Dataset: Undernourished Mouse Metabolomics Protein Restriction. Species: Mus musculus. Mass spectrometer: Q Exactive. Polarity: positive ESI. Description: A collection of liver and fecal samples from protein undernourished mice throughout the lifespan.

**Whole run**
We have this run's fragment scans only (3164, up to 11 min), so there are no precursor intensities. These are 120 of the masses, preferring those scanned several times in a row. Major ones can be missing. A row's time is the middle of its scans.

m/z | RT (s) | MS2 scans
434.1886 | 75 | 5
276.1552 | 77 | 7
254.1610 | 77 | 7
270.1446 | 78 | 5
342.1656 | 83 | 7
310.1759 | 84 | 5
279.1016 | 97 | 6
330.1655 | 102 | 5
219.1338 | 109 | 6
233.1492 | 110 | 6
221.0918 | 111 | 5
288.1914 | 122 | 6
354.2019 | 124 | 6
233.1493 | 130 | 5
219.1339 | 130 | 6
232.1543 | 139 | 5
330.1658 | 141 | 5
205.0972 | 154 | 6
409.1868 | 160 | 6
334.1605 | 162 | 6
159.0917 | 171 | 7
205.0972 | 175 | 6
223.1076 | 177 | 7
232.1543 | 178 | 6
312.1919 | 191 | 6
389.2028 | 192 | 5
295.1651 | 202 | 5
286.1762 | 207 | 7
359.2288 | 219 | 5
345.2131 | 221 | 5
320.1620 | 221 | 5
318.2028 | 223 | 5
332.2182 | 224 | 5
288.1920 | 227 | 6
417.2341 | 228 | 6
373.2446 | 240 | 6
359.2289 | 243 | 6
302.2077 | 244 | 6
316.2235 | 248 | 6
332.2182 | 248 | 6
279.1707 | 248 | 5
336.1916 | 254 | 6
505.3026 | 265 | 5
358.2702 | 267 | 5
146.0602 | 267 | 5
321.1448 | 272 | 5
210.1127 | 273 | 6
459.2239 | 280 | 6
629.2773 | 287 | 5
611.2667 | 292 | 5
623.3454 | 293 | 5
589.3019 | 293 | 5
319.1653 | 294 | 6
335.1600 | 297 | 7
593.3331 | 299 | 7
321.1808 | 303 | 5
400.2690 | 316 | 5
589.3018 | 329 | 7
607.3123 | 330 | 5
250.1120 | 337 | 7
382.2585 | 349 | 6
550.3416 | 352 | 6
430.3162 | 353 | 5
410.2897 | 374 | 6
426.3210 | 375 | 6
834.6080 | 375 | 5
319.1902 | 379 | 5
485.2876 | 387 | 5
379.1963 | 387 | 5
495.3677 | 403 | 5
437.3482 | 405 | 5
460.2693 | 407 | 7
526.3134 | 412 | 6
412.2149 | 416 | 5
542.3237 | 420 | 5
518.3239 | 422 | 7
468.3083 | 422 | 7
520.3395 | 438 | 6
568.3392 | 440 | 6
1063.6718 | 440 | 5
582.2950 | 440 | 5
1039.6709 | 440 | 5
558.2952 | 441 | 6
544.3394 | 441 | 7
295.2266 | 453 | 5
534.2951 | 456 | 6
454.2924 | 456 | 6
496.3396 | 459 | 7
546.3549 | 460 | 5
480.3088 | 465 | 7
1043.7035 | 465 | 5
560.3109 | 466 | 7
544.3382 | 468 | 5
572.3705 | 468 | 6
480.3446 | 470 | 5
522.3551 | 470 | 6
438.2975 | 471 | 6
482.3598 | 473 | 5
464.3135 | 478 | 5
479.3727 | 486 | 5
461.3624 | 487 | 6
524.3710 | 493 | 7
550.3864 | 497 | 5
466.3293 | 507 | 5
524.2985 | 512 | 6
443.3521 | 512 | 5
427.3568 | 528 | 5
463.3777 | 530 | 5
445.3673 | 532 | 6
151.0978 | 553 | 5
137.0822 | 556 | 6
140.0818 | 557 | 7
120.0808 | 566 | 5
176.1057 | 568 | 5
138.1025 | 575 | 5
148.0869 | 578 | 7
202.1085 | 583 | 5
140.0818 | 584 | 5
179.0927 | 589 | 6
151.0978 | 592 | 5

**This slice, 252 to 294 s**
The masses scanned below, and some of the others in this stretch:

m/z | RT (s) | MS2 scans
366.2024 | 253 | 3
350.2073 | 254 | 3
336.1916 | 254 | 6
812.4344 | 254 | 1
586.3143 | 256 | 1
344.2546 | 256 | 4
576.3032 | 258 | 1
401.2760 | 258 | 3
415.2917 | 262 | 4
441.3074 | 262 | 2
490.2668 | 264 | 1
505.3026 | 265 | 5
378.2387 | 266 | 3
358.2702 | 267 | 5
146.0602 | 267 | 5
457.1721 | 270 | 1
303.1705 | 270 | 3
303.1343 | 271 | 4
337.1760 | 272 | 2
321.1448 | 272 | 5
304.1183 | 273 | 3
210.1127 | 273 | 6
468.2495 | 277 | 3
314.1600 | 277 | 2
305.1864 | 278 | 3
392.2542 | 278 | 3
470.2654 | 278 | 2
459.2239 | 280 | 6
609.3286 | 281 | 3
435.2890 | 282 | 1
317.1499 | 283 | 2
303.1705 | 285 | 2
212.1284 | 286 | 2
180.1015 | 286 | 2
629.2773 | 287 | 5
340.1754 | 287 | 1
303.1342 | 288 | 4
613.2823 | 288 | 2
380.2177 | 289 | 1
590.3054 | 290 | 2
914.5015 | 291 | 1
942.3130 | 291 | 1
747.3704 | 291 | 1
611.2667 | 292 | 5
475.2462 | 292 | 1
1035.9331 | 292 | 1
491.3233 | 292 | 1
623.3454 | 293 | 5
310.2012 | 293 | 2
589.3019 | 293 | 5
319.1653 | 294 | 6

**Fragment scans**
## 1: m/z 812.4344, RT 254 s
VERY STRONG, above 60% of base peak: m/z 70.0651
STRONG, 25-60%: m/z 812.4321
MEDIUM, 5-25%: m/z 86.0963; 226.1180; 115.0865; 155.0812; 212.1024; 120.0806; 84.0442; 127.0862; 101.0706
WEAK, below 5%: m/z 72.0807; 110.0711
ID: Fragments with one fitting formula: 155.0812 C7H11N2O2+, 127.0862 C6H11N2O+, 120.0806 C8H10N+, 115.0865 C5H11N2O+, 101.0706 C4H9N2O+, 86.0963 C5H12N+, 84.0442 C4H6NO+, 70.0651 C4H8N+. No formula scored well. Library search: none.

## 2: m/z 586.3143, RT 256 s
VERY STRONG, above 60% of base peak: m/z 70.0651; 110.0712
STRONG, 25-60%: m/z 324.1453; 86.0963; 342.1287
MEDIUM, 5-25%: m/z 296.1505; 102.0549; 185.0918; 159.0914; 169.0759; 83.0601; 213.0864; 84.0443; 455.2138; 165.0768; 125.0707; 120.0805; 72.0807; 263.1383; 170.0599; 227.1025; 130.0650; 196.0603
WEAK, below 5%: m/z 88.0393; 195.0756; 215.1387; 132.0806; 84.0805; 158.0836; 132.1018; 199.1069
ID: Fragments with one fitting formula: 159.0914 C10H11N2+, 130.0650 C9H8N+, 125.0707 C6H9N2O+, 120.0805 C8H10N+, 110.0712 C5H8N3+, 102.0549 C4H8NO2+, 86.0963 C5H12N+, 84.0443 C4H6NO+, 83.0601 C4H7N2+, 72.0807 C4H10N+, 70.0651 C4H8N+. No formula scored well. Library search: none.

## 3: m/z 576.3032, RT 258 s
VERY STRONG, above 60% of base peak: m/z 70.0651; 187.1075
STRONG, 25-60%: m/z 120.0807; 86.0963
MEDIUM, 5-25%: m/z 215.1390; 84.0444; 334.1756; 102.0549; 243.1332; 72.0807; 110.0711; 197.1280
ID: Fragments with one fitting formula: 120.0807 C8H10N+, 110.0711 C5H8N3+, 102.0549 C4H8NO2+, 86.0963 C5H12N+, 84.0444 C4H6NO+, 72.0807 C4H10N+, 70.0651 C4H8N+. Tentative formulas, best first: C28H42N5O8+, score 0.15. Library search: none.

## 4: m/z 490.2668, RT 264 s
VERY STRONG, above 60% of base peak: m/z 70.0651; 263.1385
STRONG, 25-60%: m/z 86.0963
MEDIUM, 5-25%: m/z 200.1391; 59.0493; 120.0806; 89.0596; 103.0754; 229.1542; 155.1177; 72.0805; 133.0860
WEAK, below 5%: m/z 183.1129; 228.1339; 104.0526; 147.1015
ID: Ion formula probably C24H36N5O6+. This scan alone may not settle the call.
Peaks:
- m/z 59.0493 C3H7O+
- m/z 70.0651 C4H8N+
- m/z 72.0805 C4H10N+
- m/z 86.0963 C5H12N+
- m/z 103.0754 C5H11O2+
- m/z 120.0806 C8H10N+
- m/z 147.1015 C7H15O3+
- m/z 155.1177 C8H15N2O+
- m/z 183.1129 C9H15N2O2+
- m/z 200.1391 C9H18N3O2+
- m/z 228.1339 C10H18N3O3+
- m/z 229.1542 C11H21N2O3+
- m/z 263.1385 C14H19N2O3+

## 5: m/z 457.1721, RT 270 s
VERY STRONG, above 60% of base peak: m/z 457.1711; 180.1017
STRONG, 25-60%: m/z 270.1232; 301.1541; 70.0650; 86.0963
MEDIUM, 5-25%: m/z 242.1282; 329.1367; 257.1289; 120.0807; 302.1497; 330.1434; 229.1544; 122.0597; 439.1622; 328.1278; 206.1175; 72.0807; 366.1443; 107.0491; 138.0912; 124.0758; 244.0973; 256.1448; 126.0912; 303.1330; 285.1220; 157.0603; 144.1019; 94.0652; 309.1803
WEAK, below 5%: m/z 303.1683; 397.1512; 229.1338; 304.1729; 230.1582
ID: Losses from the precursor: H2O to 439.1622. Tentative formulas, best first: C22H25N4O7+, score 0.50. If right, neutral C22H24N4O7, [M+H]+. If C22H25N4O7+: peaks explained: 439.1622 C22H23N4O6+, 397.1512 C20H21N4O5+, 366.1443 C20H20N3O4+, 330.1434 C17H20N3O4+, 328.1278 C17H18N3O4+, 303.1330 C16H19N2O4+, 302.1497 C16H20N3O3+, 301.1541 C17H21N2O3+, 270.1232 C15H16N3O2+, 257.1289 C15H17N2O2+, 256.1448 C15H18N3O+, 244.0973 C14H14NO3+, 242.1282 C14H16N3O+, 229.1338 C14H17N2O+, 206.1175 C12H16NO2+, 180.1017 C10H14NO2+, 157.0603 C6H9N2O3+, 144.1019 C7H14NO2+, 138.0912 C8H12NO+, 126.0912 C7H12NO+, 124.0758 C7H10NO+, 122.0597 C7H8NO+, 120.0807 C8H10N+, 107.0491 C7H7O+, 94.0652 C6H8N+, 86.0963 C5H12N+, 72.0807 C4H10N+, 70.0650 C4H8N+. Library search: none.

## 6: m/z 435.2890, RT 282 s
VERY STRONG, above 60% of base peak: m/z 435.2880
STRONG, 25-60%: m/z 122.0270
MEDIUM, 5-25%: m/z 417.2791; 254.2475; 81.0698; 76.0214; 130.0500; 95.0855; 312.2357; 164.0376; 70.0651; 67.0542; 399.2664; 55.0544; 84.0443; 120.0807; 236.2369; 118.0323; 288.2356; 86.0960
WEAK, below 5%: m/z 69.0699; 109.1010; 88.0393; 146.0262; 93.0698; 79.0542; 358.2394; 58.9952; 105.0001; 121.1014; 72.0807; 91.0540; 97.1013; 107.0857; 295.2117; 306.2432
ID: Losses from the precursor: H2O to 417.2791. Fragments with one fitting formula: 130.0500 C5H8NO3+, 121.1014 C9H13+, 120.0807 C8H10N+, 109.1010 C8H13+, 107.0857 C8H11+, 97.1013 C7H13+, 95.0855 C7H11+, 93.0698 C7H9+, 91.0540 C7H7+, 88.0393 C3H6NO2+, 86.0960 C5H12N+, 84.0443 C4H6NO+, 81.0698 C6H9+, 79.0542 C6H7+, 72.0807 C4H10N+, 70.0651 C4H8N+, 69.0699 C5H9+, 67.0542 C5H7+, 55.0544 C4H7+. Tentative formulas, best first: C21H43N2O5S+, score 0.12. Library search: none.

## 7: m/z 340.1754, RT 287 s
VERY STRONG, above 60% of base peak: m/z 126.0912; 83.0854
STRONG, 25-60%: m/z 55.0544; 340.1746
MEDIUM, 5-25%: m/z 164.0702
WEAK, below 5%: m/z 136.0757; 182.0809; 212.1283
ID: Tentative formulas, best first: C17H26NO6+, score 0.90. If C17H26NO6+: fragments: 212.1283 C11H18NO3+, 182.0809 C9H12NO3+, 164.0702 C9H10NO2+, 83.0854 C6H11+, 55.0544 C4H7+. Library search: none.

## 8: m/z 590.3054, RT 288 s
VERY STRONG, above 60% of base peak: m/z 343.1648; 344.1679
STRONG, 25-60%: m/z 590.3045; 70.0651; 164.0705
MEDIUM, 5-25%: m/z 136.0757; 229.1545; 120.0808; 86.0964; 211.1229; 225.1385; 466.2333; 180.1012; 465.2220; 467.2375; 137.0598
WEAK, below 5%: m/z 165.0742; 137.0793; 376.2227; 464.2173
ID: [M+H]+ of C33H40N4O6; best candidate, uncertain: C=CC1=C(C)C(CC2=NC(=Cc3[nH]c(CC4NC(=O)C(C)=C4CC)c(C)c3CCC(=O)O)C(CCC(=O)O)=C2C)NC1=O. Likely class: Tetrapyrroles and derivatives. What was isolated is the M+1 isotope of that ion.

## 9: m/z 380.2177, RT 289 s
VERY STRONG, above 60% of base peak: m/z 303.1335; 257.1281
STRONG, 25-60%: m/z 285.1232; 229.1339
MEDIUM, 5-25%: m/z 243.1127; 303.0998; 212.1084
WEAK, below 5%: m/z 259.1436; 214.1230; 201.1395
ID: Ion formula probably C19H30N3O5+.
Peaks:
- m/z 214.1230 C14H16NO+
- m/z 229.1339 C14H17N2O+
- m/z 259.1436 C15H19N2O2+
- m/z 285.1232 C16H17N2O3+
- m/z 303.1335 C16H19N2O4+

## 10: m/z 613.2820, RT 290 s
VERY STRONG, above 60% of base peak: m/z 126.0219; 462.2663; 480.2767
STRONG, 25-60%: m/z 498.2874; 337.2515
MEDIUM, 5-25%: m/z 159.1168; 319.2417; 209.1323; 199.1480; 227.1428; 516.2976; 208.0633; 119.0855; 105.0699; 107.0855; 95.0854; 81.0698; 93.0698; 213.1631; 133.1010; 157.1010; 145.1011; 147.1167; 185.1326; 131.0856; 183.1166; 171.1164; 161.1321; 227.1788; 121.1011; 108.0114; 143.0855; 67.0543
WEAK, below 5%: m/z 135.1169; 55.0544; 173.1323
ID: [M+NH4]+ of C26H45NO10S2; a weak lead is 3-Sulfocholyltaurine, CC(CCC(=O)NCCS(=O)(=O)O)C1CCC2C3C(O)CC4CC(OS(=O)(=O)O)CCC4(C)C3CC(O)C12C or something close to it. Likely class: Steroids and steroid derivatives.
Chance of each structure for C26H45NO10S2 [M+NH4]+:
- 3-Sulfocholyltaurine, CC(CCC(=O)NCCS(=O)(=O)O)C1CCC2C3C(O)CC4CC(OS(=O)(=O)O)CCC4(C)C3CC(O)C12C 0.26
- CC(CCC(=O)NCCS(=O)(=O)O)C1CCC2C3C(OS(=O)(=O)O)CC4CC(O)CCC4(C)C3CC(O)C12C 0.16
- none of these 0.58
Peaks:
- m/z 55.0544 C4H7+
- m/z 67.0543 C5H7+
- m/z 81.0698 C6H9+
- m/z 93.0698 C7H9+
- m/z 95.0854 C7H11+
- m/z 105.0699 C8H9+
- m/z 107.0855 C8H11+
- m/z 108.0114 C2H6NO2S+
- m/z 119.0855 C9H11+
- m/z 121.1011 C9H13+
- m/z 126.0219 C2H8NO3S+
- m/z 131.0856 C10H11+
- m/z 133.1010 C10H13+
- m/z 135.1169 C10H15+
- m/z 143.0855 C11H11+
- m/z 145.1011 C11H13+
- m/z 147.1167 C11H15+
- m/z 157.1010 C12H13+
- m/z 159.1168 C12H15+
- m/z 161.1321 C12H17+
- m/z 171.1164 C13H15+
- m/z 173.1323 C13H17+
- m/z 183.1166 C14H15+
- m/z 185.1326 C14H17+
- m/z 199.1480 C15H19+
- m/z 208.0633 C7H14NO4S+
- m/z 213.1631 C16H21+
- m/z 227.1428 C16H19O+
- m/z 227.1788 C17H23+
- m/z 516.2976 C26H46NO7S+ (H3NO3S lost)

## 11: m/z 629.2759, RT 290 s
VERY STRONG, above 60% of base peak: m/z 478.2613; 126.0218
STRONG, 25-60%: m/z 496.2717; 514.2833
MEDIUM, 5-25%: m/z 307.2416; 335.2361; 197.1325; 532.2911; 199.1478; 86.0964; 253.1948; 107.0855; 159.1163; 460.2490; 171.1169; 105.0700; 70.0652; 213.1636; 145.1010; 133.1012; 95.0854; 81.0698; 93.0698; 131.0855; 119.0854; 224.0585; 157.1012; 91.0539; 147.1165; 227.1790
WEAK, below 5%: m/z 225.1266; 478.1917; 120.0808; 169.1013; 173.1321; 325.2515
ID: Ion C26H49N2O11S2+, likely [M+NH4]+ of C26H45NO11S2; structure open. Likely class: Steroids and steroid derivatives.
Peaks:
- m/z 70.0652 C4H8N+
- m/z 81.0698 C6H9+
- m/z 86.0964 C5H12N+
- m/z 91.0539 C7H7+
- m/z 93.0698 C7H9+
- m/z 95.0854 C7H11+
- m/z 105.0700 C8H9+
- m/z 107.0855 C8H11+
- m/z 119.0854 C9H11+
- m/z 120.0808 C8H10N+
- m/z 126.0218 C2H8NO3S+
- m/z 131.0855 C10H11+
- m/z 133.1012 C10H13+
- m/z 145.1010 C11H13+
- m/z 147.1165 C11H15+
- m/z 157.1012 C12H13+
- m/z 159.1163 C12H15+
- m/z 169.1013 C13H13+
- m/z 171.1169 C13H15+
- m/z 173.1321 C13H17+
- m/z 197.1325 C15H17+
- m/z 199.1478 C15H19+
- m/z 213.1636 C16H21+
- m/z 224.0585 C7H14NO5S+
- m/z 227.1790 C17H23+
- m/z 253.1948 C19H25+
- m/z 325.2515 C23H33O+
- m/z 460.2490 C23H40O7S+•
- m/z 478.1917 C21H36NO7S2+

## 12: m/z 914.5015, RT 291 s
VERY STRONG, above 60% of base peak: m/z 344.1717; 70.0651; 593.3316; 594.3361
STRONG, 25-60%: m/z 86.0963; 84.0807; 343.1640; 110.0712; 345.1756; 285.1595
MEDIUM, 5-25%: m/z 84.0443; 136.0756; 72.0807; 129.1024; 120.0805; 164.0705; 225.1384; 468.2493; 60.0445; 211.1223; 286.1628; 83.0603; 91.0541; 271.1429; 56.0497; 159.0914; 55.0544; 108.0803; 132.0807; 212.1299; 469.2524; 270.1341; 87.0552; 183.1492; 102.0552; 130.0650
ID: Fragments with one fitting formula: 159.0914 C10H11N2+, 136.0756 C8H10NO+, 132.0807 C9H10N+, 130.0650 C9H8N+, 129.1024 C6H13N2O+, 120.0805 C8H10N+, 110.0712 C5H8N3+, 108.0803 C7H10N+, 102.0552 C4H8NO2+, 91.0541 C7H7+, 87.0552 C3H7N2O+, 86.0963 C5H12N+, 84.0807 C5H10N+, 84.0443 C4H6NO+, 83.0603 C4H7N2+, 72.0807 C4H10N+, 70.0651 C4H8N+, 60.0445 C2H6NO+, 56.0497 C3H6N+, 55.0544 C4H7+. No formula scored well. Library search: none.

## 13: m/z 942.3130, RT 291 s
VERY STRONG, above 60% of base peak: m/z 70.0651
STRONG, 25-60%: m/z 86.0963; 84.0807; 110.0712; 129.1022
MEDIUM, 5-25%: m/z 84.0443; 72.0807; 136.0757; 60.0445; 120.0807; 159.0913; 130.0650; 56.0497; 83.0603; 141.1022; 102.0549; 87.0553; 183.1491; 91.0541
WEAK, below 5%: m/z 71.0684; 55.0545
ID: Fragments with one fitting formula: 159.0913 C10H11N2+, 141.1022 C7H13N2O+, 136.0757 C8H10NO+, 130.0650 C9H8N+, 129.1022 C6H13N2O+, 120.0807 C8H10N+, 110.0712 C5H8N3+, 102.0549 C4H8NO2+, 91.0541 C7H7+, 87.0553 C3H7N2O+, 86.0963 C5H12N+, 84.0807 C5H10N+, 84.0443 C4H6NO+, 83.0603 C4H7N2+, 72.0807 C4H10N+, 70.0651 C4H8N+, 60.0445 C2H6NO+, 56.0497 C3H6N+. No formula scored well. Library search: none.

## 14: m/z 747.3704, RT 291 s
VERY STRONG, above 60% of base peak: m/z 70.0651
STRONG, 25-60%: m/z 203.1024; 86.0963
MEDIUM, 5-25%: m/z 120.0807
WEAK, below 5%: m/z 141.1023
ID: Fragments with one fitting formula: 120.0807 C8H10N+, 86.0963 C5H12N+, 70.0651 C4H8N+. No formula scored well. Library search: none.

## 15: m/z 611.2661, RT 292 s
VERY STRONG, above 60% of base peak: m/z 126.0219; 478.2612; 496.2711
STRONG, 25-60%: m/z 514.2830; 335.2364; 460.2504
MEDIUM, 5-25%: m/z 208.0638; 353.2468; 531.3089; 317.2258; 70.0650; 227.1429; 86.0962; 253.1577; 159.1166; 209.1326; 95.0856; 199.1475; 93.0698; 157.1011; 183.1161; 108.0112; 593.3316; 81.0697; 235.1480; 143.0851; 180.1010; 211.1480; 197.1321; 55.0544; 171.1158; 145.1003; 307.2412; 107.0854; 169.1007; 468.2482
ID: Ion C26H47N2O10S2+, likely [M+NH4]+ of C26H43NO10S2; structure open.
Chance of each structure for C26H43NO10S2 [M+NH4]+:
- CC(CCC(=O)NCCS(=O)(=O)O)C1CCC2C3C(=O)CC4CC(OS(=O)(=O)O)CCC4(C)C3CC(O)C12C (in silico) 0.06
- CC(CCC(=O)NCCS(=O)(=O)O)C1CCC2C3C(OS(=O)(=O)O)CC4CC(=O)CCC4(C)C3CC(O)C12C (in silico) 0.04
- none of these 0.90
Peaks:
- m/z 55.0544 C4H7+
- m/z 70.0650 C4H8N+
- m/z 81.0697 C6H9+
- m/z 86.0962 C5H12N+
- m/z 93.0698 C7H9+
- m/z 95.0856 C7H11+
- m/z 107.0854 C8H11+
- m/z 108.0112 C2H6NO2S+
- m/z 126.0219 C2H8NO3S+
- m/z 143.0851 C11H11+
- m/z 145.1003 C11H13+
- m/z 157.1011 C12H13+
- m/z 159.1166 C12H15+
- m/z 169.1007 C13H13+
- m/z 171.1158 C13H15+
- m/z 180.1010 C10H14NO2+
- m/z 183.1161 C14H15+
- m/z 197.1321 C15H17+
- m/z 199.1475 C15H19+
- m/z 208.0638 C7H14NO4S+
- m/z 211.1480 C16H19+
- m/z 227.1429 C16H19O+
- m/z 514.2830 C26H44NO7S+ (H3NO3S lost)
- m/z 531.3089 C26H47N2O7S+ (SO3 lost)

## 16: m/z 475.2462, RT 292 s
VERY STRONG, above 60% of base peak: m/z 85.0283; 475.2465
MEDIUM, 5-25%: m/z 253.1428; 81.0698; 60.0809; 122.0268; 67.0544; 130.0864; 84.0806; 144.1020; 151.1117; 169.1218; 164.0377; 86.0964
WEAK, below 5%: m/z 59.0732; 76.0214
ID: Ion C22H39N2O7S+, likely [M+H]+ of C22H38N2O7S; structure open.
Chance of each structure for C22H38N2O7S [M+H]+:
- CCCCCC=CC(CC(=O)OC(CC(=O)[O-])C[N+](C)(C)C)SCC(NC(C)=O)C(=O)O (in silico) 0.15
- none of these 0.85
Peaks:
- m/z 60.0809 C3H10N+
- m/z 67.0544 C5H7+
- m/z 76.0214 C2H6NS+
- m/z 81.0698 C6H9+
- m/z 84.0806 C5H10N+
- m/z 85.0283 C4H5O2+
- m/z 86.0964 C5H12N+
- m/z 122.0268 C3H8NO2S+
- m/z 130.0864 C6H12NO2+
- m/z 144.1020 C7H14NO2+
- m/z 151.1117 C10H15O+
- m/z 164.0377 C5H10NO3S+
- m/z 169.1218 C10H17O2+
- m/z 253.1428 C14H21O4+
- m/z 475.2465 precursor

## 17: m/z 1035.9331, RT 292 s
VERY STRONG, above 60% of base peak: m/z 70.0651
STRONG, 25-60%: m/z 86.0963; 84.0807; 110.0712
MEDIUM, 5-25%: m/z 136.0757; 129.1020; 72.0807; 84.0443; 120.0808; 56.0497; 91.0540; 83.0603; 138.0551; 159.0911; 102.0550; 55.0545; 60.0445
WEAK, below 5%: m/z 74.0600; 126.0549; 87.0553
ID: Fragments with one fitting formula: 159.0911 C10H11N2+, 138.0551 C7H8NO2+, 136.0757 C8H10NO+, 129.1020 C6H13N2O+, 120.0808 C8H10N+, 110.0712 C5H8N3+, 102.0550 C4H8NO2+, 91.0540 C7H7+, 86.0963 C5H12N+, 84.0807 C5H10N+, 84.0443 C4H6NO+, 83.0603 C4H7N2+, 72.0807 C4H10N+, 70.0651 C4H8N+, 60.0445 C2H6NO+, 56.0497 C3H6N+, 55.0545 C4H7+. No formula scored well. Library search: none.

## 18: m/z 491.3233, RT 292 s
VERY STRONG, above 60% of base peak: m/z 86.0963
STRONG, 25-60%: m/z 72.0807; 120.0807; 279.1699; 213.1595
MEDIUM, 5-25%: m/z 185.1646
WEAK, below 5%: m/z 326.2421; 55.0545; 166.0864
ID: [M+H]+ of C26H42N4O5; a weak lead is CC(C)CC(N)C(=O)NC(CC(C)C)C(=O)NC(C(=O)NC(Cc1ccccc1)C(=O)O)C(C)C or something close to it. Likely class: Polypeptides.
Peaks:
- m/z 55.0545 C4H7+
- m/z 72.0807 C4H10N+
- m/z 86.0963 C5H12N+
- m/z 120.0807 C8H10N+
- m/z 166.0864 C9H12NO2+
- m/z 185.1646 C10H21N2O+
- m/z 213.1595 C11H21N2O2+
- m/z 279.1699 C15H23N2O3+

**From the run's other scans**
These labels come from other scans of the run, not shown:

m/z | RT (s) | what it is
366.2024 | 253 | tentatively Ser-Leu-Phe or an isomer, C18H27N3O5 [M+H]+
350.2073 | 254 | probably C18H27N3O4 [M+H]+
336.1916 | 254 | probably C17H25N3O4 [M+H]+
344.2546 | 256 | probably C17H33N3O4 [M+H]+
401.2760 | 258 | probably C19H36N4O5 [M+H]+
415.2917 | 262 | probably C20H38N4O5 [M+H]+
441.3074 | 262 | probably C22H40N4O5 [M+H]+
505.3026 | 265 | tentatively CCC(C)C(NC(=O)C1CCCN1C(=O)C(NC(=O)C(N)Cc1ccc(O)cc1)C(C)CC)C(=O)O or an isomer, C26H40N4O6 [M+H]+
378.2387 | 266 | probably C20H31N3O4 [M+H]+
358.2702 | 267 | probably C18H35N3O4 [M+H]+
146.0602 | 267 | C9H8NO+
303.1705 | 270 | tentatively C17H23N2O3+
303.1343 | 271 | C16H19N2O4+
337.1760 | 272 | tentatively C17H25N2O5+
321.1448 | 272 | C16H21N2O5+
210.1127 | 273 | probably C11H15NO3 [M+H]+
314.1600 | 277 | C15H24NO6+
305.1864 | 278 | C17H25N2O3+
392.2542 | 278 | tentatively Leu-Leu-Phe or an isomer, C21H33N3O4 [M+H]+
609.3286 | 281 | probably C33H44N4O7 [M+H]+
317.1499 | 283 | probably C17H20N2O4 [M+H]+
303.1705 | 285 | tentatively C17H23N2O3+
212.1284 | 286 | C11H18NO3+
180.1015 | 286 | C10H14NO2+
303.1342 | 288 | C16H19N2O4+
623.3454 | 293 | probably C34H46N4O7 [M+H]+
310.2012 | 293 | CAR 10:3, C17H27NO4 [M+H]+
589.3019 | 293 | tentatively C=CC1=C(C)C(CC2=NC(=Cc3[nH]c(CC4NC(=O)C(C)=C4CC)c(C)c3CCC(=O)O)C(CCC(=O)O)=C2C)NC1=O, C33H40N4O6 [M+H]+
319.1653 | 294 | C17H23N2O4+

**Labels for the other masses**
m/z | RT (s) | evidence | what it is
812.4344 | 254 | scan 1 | not assigned
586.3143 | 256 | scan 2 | not assigned
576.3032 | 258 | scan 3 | not assigned
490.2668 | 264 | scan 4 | tentatively C24H36N5O6+
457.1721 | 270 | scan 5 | not assigned
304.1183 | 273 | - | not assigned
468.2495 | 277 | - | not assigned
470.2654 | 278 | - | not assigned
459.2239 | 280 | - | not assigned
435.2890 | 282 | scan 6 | not assigned
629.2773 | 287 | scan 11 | probably C26H45NO11S2 [M+NH4]+
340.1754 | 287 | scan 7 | not assigned
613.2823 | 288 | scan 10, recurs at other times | tentatively 3-Sulfocholyltaurine or an isomer, C26H45NO10S2 [M+NH4]+ (perhaps background, or a peak's tail)
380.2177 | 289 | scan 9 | tentatively C19H30N3O5+
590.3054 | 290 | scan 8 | perhaps an isotope peak of C33H41N4O6+
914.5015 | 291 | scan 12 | not assigned
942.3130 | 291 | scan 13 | not assigned
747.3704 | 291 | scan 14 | not assigned
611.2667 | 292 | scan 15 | probably C26H43NO10S2 [M+NH4]+
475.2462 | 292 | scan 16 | probably C22H38N2O7S [M+H]+
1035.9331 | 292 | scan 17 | not assigned
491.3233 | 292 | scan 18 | tentatively CC(C)CC(N)C(=O)NC(CC(C)C)C(=O)NC(C(=O)NC(Cc1ccccc1)C(=O)O)C(C)C or an isomer, C26H42N4O5 [M+H]+